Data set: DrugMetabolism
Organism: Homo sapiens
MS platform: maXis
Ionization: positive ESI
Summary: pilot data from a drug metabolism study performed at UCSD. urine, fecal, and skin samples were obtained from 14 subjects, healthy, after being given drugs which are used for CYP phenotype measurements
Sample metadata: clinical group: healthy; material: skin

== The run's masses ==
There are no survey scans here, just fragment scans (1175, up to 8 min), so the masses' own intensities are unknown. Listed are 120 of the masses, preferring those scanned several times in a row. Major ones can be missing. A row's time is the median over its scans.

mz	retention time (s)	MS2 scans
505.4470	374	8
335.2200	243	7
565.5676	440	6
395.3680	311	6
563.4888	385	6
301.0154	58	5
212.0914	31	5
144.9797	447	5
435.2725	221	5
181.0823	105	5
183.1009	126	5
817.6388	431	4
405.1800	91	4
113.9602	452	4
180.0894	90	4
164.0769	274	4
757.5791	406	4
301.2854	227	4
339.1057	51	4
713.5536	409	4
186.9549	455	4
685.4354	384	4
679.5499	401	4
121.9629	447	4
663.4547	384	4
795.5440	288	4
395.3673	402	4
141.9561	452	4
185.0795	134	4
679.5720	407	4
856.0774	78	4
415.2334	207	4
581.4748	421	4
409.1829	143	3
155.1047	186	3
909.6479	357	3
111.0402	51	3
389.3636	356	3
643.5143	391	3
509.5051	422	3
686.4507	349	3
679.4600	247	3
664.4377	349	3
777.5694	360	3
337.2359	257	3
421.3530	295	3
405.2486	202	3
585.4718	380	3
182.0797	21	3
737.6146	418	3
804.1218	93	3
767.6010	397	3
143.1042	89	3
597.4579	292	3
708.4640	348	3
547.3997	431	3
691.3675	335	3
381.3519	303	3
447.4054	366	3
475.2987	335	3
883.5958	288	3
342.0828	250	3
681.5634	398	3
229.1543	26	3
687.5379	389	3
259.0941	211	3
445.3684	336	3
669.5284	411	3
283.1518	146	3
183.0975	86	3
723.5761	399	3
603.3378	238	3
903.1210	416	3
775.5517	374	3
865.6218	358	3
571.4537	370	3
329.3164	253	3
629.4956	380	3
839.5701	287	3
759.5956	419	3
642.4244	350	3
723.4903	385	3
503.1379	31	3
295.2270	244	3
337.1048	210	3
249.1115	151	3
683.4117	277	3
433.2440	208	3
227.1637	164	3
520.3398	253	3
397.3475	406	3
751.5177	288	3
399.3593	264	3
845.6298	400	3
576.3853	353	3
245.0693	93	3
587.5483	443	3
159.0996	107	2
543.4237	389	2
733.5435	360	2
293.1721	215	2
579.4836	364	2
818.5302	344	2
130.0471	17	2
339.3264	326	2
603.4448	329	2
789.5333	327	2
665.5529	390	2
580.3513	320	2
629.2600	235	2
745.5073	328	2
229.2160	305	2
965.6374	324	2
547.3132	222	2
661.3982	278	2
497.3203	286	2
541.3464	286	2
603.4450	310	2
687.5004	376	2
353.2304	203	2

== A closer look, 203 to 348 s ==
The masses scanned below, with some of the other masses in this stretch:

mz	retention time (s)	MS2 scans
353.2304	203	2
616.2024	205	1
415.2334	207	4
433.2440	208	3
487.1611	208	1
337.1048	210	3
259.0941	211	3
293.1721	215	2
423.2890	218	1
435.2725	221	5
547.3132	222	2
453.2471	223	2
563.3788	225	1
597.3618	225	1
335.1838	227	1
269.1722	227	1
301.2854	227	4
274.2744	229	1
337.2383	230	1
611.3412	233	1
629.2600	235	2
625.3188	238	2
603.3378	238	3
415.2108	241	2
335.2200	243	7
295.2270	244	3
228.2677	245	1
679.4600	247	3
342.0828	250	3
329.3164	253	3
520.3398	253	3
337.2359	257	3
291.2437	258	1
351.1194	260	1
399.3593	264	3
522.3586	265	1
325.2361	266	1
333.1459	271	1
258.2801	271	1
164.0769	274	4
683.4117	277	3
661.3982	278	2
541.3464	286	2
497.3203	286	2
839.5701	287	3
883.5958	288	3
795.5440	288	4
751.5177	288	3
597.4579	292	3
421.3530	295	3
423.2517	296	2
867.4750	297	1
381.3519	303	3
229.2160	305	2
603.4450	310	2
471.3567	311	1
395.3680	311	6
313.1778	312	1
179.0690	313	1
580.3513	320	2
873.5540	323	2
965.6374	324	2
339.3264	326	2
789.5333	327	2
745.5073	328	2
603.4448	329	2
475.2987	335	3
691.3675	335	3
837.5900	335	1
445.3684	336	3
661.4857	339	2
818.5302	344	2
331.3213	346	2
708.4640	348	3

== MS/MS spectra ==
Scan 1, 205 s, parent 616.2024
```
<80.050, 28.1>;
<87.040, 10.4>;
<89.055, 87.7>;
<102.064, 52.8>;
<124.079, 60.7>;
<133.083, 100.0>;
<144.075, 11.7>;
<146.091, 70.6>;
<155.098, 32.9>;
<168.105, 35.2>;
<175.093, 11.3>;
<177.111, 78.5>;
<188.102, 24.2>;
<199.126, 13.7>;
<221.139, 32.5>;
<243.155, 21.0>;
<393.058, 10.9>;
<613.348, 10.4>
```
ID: By mass alone: 102.064 C3H8N3O+, 80.050 C5H6N+. No confident formula. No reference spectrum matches.

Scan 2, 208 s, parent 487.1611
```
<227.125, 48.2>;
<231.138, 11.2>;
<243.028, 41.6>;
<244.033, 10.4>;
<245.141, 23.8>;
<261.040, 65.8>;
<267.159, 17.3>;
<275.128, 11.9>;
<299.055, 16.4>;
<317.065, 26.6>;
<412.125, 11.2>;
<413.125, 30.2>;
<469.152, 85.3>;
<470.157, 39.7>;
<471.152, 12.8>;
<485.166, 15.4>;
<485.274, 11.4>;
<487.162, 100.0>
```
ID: Precursor loses H2O to 469.152. Candidate ion formulas, none certain: C22H33O8P2+ 0.55; C26H23N4O6+ 0.17. If right, neutral C22H32O8P2, [M+H]+. If C22H33O8P2+: peaks explained: 469.152 C22H31O7P2+, 413.125 C19H27O6P2+, 299.055 C13H17O4P2+, 275.128 C16H19O4+, 267.159 C15H23O4+, 243.028 C13H7O5+, 231.138 C15H19O2+, 227.125 C12H19O4+. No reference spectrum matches.

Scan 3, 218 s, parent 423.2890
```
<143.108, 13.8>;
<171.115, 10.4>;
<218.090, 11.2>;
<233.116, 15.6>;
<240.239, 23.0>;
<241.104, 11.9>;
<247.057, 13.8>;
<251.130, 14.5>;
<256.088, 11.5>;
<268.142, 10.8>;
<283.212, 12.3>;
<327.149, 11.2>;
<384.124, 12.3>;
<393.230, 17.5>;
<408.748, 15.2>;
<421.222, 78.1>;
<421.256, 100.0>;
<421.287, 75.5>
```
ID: Ion formula probably C20H43N2O5S+. A better scan would help confirm this. Much of the strong signal is not assigned to this ion.

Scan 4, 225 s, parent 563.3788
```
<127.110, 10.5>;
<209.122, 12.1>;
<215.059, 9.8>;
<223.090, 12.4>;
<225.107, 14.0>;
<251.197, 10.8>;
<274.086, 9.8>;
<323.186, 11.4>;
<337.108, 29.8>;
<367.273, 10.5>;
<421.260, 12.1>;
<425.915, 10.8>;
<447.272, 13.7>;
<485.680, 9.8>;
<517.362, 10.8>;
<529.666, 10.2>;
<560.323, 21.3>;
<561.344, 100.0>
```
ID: Ion formula probably C27H56NaO10+. Another ion of the same compound would help confirm this.

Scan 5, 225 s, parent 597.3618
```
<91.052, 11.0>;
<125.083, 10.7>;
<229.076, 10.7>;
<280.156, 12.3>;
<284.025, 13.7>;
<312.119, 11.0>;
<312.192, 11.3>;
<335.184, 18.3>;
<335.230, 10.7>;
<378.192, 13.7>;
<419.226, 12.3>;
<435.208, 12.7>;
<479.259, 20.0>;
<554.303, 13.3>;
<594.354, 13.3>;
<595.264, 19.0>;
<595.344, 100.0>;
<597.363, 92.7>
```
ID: Composition C33H49N4O6+; not identified further. Likely class: Tetrapyrroles and derivatives. A better scan would help confirm this.
Fragment ions:
- 229.076: C16H9N2+
- 419.226: C21H31N4O5+ loss of C12H18O
- 479.259: C27H35N4O4+ loss of C6H14O2
- 597.363: precursor

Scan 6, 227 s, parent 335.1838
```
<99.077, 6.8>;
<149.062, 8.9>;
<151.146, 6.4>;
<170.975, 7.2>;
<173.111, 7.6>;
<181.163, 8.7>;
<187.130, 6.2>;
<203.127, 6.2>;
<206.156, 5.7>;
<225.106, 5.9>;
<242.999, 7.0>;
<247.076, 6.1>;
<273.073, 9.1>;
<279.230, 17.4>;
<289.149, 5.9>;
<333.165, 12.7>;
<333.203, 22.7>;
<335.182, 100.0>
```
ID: Ion formula probably C19H27O5+. Another ion of the same compound would help confirm this.

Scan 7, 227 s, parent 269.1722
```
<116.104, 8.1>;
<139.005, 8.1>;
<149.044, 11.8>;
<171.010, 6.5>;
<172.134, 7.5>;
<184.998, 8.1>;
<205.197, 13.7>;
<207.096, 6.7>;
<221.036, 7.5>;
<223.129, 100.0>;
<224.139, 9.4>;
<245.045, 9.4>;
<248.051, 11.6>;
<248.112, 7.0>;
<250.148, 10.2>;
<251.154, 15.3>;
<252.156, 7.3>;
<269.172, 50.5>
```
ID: Precursor loses C2H6O to 223.129. No confident formula. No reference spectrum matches.

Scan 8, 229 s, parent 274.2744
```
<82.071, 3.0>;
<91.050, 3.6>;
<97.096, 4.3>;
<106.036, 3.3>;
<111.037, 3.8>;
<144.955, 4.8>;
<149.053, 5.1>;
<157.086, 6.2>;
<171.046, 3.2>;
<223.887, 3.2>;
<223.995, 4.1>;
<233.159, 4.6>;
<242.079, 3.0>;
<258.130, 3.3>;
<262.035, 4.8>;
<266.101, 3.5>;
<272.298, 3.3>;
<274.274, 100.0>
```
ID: Ion formula probably C16H36NO2+. A better scan would help confirm this.

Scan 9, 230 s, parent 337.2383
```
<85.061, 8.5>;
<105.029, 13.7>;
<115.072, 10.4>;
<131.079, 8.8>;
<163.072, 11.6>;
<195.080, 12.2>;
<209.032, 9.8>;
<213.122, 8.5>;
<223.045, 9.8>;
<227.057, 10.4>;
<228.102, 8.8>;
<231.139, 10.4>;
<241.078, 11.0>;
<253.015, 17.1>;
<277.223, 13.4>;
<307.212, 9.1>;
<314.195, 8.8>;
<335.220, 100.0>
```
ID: Ion formula probably C18H34NaO4+. Another ion of the same compound would help confirm this.

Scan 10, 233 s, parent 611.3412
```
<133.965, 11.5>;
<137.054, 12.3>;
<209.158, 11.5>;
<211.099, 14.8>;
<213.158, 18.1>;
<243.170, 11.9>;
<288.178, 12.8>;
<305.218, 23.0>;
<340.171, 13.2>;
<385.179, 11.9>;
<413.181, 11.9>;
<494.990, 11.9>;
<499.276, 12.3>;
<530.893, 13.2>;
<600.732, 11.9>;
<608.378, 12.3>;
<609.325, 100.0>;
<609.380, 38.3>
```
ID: No confident formula. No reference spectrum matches.

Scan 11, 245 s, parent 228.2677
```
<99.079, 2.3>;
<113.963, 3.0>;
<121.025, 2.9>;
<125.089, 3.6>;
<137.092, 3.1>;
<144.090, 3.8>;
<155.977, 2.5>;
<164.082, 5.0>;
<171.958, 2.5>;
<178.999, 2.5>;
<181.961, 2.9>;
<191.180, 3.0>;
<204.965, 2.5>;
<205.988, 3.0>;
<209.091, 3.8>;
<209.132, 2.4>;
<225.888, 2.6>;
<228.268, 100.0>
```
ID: Ion formula probably C15H34N+. A better scan would help confirm this.

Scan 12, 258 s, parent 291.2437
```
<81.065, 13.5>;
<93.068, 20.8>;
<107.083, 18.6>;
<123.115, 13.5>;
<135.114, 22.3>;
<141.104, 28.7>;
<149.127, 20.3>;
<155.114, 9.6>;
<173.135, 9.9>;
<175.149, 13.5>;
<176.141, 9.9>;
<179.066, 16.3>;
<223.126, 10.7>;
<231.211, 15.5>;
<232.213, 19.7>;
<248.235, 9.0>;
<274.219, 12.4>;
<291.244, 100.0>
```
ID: Composition C18H31N2O+; not identified further. A better scan would help confirm this.

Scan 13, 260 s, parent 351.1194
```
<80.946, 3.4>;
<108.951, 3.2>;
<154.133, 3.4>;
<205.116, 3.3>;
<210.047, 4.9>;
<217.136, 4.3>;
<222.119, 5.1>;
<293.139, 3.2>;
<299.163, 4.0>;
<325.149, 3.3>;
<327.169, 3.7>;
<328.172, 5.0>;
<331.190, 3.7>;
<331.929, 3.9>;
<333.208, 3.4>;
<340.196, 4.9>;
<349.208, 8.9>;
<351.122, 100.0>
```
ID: Composition C19H20NaO5+; not identified further. Another ion of the same compound would help confirm this.

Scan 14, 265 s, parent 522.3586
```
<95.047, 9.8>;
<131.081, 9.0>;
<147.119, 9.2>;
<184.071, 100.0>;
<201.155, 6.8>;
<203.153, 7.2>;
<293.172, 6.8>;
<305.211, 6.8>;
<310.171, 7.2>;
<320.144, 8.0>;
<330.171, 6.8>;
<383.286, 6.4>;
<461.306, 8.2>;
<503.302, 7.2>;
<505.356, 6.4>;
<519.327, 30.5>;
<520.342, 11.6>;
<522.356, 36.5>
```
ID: Composition C26H53NO7P+; not identified further. Likely class: Glycerophospholipids. A better scan would help confirm this.
Fragment ions:
- 184.071: C5H15NO4P+
- 522.356: precursor

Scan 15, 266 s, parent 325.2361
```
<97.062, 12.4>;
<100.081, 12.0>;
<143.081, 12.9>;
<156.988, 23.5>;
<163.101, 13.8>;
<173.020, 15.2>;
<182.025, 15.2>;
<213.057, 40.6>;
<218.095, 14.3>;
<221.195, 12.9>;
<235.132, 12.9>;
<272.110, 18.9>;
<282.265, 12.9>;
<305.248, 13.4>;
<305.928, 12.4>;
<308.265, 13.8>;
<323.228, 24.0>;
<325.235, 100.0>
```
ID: No confident formula. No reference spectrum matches.

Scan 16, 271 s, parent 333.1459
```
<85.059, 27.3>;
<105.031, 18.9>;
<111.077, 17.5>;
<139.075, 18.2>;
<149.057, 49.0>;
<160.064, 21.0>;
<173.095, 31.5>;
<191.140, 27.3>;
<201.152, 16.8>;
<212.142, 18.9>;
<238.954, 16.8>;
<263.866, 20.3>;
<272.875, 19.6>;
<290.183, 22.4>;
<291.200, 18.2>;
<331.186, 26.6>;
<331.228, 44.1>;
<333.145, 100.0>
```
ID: Composition C20H22NaO3+; not identified further. Another ion of the same compound would help confirm this.

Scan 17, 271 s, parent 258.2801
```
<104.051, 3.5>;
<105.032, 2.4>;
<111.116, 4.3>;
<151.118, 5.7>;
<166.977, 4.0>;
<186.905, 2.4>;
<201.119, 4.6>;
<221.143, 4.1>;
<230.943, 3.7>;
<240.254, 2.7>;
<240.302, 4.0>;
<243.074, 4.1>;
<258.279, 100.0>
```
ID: Ion formula probably C16H36NO+. A better scan would help confirm this.

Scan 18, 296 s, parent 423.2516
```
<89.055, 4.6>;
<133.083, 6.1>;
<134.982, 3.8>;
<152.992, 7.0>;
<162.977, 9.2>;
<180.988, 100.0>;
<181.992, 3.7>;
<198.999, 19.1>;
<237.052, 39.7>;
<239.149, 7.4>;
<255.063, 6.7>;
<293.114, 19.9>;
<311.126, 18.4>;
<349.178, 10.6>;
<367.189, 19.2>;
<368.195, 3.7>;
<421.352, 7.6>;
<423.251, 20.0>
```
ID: [M+H]+ of C20H39O7P, probably dibutyl 2-dibutoxyphosphorylbutanedioate, CCCCOC(=O)CC(C(=O)OCCCC)P(=O)(OCCCC)OCCCC.
Fragment ions:
- 152.992: C3H6O5P+
- 180.988: C4H6O6P+
- 198.999: C4H8O7P+
- 237.052: C8H14O6P+ loss of C12H26O
- 255.063: C8H16O7P+ loss of C12H24
- 293.114: C12H22O6P+ loss of C8H18O
- 311.126: C12H24O7P+ loss of C8H16
- 349.178: C16H30O6P+ loss of C4H10O
- 367.189: C16H32O7P+ loss of C4H8
- 423.251: precursor
Ranked candidates for C20H39O7P [M+H]+:
- dibutyl 2-dibutoxyphosphorylbutanedioate, CCCCOC(=O)CC(C(=O)OCCCC)P(=O)(OCCCC)OCCCC 0.76
- something else 0.24

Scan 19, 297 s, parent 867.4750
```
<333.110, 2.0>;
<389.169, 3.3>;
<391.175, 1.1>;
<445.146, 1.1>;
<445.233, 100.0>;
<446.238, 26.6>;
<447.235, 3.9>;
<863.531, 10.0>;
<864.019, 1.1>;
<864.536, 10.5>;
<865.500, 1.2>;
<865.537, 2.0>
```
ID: Comes out with scan 18, and the two masses fit one molecule, C20H39O7P, as [M+H]+ there and [2M+Na]+ here. So this ion is probably C40H78NaO14P2+.

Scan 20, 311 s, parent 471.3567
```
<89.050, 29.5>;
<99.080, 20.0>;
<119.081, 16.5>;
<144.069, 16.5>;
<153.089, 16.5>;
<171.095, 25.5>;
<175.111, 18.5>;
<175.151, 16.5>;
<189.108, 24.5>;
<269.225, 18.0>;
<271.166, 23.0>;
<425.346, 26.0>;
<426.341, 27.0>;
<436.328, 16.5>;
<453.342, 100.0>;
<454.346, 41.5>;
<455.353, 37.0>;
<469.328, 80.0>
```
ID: Precursor loses H2O to 453.342, CH2O2 to 425.346. No confident formula. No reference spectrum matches.

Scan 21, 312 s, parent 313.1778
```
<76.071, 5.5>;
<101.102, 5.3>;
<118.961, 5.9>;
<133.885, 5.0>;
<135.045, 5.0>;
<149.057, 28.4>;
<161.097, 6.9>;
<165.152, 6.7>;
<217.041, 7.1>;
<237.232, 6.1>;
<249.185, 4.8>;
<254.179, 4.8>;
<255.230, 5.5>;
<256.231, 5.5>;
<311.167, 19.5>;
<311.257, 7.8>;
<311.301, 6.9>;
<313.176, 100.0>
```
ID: Composition C18H26NaO3+; not identified further. Another ion of the same compound would help confirm this.

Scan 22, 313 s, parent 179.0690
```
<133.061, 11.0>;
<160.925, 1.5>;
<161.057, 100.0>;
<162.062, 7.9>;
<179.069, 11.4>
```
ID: Tentatively 4-Methoxycinnamic acid, COc1ccc(C=CC(=O)O)cc1 or a related isomer (C10H10O3, [M+H]+). Likely class: Cinnamic acids and derivatives.
Fragment ions:
- 161.057: C10H9O2+ loss of H2O
- 179.069: precursor
Ranked candidates for C10H10O3 [M+H]+:
- 4-Methoxycinnamic acid, COc1ccc(C=CC(=O)O)cc1 0.36
- something else 0.64

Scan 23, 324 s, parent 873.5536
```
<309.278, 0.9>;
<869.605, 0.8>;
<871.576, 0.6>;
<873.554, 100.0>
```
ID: Ion formula probably C38H82NO20+. The selected precursor is its M+1 isotope peak.

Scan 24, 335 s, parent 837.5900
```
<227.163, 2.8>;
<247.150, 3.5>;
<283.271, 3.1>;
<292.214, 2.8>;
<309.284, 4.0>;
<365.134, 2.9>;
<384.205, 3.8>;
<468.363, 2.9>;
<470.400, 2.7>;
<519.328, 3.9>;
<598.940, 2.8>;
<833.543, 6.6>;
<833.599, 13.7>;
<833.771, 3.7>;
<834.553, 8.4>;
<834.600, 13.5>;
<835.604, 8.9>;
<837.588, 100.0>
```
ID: Ion formula probably C42H86NaO14+. Another ion of the same compound would help confirm this.

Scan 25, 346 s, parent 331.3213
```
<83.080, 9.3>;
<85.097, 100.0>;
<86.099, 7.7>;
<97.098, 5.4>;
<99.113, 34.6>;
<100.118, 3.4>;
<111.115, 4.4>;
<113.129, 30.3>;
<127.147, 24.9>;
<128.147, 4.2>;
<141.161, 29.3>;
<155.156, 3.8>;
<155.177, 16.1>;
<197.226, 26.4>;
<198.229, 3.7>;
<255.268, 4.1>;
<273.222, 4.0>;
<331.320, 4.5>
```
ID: By mass alone: 155.177 C11H23+, 127.147 C9H19+. No confident formula. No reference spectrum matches.

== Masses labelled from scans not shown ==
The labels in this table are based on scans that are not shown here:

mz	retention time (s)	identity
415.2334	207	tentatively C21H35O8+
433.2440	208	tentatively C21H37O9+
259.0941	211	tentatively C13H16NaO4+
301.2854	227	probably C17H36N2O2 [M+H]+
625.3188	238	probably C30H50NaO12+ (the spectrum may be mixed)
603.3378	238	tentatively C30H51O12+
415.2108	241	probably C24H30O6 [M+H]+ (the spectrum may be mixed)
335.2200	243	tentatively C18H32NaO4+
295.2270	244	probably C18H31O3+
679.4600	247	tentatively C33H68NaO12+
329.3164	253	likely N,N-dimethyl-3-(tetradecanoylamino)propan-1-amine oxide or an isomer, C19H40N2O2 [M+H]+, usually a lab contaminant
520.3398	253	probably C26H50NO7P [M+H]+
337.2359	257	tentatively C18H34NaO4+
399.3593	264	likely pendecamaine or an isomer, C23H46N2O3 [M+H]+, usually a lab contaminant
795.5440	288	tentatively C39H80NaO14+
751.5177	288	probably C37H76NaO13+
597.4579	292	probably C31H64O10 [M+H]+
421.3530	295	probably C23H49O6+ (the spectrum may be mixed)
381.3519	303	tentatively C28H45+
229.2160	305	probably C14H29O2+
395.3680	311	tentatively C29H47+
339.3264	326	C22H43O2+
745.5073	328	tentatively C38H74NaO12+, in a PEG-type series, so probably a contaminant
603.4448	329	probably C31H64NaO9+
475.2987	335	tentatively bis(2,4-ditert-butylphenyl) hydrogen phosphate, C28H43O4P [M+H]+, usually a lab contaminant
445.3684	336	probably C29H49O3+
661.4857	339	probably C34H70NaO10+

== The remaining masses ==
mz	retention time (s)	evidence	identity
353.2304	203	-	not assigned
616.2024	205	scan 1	not assigned
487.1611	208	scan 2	not assigned
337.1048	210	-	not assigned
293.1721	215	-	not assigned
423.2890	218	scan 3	tentatively C20H43N2O5S+ (the spectrum may be mixed)
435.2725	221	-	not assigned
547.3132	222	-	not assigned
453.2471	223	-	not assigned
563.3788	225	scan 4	tentatively C27H56NaO10+
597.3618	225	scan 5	probably C33H49N4O6+
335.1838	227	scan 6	tentatively C19H27O5+
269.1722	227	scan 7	not assigned
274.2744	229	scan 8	tentatively C16H36NO2+
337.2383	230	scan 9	tentatively C18H34NaO4+
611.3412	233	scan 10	not assigned
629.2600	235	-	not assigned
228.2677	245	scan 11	tentatively C15H34N+
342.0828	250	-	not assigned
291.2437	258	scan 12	probably C18H31N2O+
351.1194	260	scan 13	probably C19H20NaO5+
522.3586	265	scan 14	probably C26H53NO7P+
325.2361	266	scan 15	not assigned
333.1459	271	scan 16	probably C20H22NaO3+
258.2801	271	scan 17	tentatively C16H36NO+
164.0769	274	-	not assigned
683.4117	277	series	likely a PEG-type polymer or detergent, in a series 44.026 Da apart in neutral mass
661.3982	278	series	likely a PEG-type polymer or detergent, in a series 44.026 Da apart in neutral mass
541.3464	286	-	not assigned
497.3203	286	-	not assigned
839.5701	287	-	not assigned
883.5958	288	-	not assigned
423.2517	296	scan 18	likely dibutyl 2-dibutoxyphosphorylbutanedioate, C20H39O7P [M+H]+, usually a lab contaminant
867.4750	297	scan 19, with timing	probably [2M+Na]+ of the molecule that gives 423.2517 (likely dibutyl 2-dibutoxyphosphorylbutanedioate), usually a lab contaminant
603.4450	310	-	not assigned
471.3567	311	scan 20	not assigned
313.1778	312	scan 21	probably C18H26NaO3+
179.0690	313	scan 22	tentatively 4-Methoxycinnamic acid or an isomer, C10H10O3 [M+H]+
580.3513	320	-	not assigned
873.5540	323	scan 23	perhaps an isotope peak of C38H82NO20+, in a PEG-type series, so probably a contaminant
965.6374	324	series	likely a PEG-type polymer or detergent, in a series 44.026 Da apart in neutral mass
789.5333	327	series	likely a PEG-type polymer or detergent, in a series 44.026 Da apart in neutral mass
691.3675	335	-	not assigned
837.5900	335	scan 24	tentatively C42H86NaO14+
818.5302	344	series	likely a PEG-type polymer or detergent, in a series 44.026 Da apart in neutral mass
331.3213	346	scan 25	not assigned
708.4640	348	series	likely a PEG-type polymer or detergent, in a series 44.026 Da apart in neutral mass

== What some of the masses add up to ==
- At 296 s, 2 masses probably come from one molecule, likely dibutyl 2-dibutoxyphosphorylbutanedioate (C20H39O7P), usually a lab contaminant: 423.2517 [M+H]+ and 867.4750 [2M+Na]+.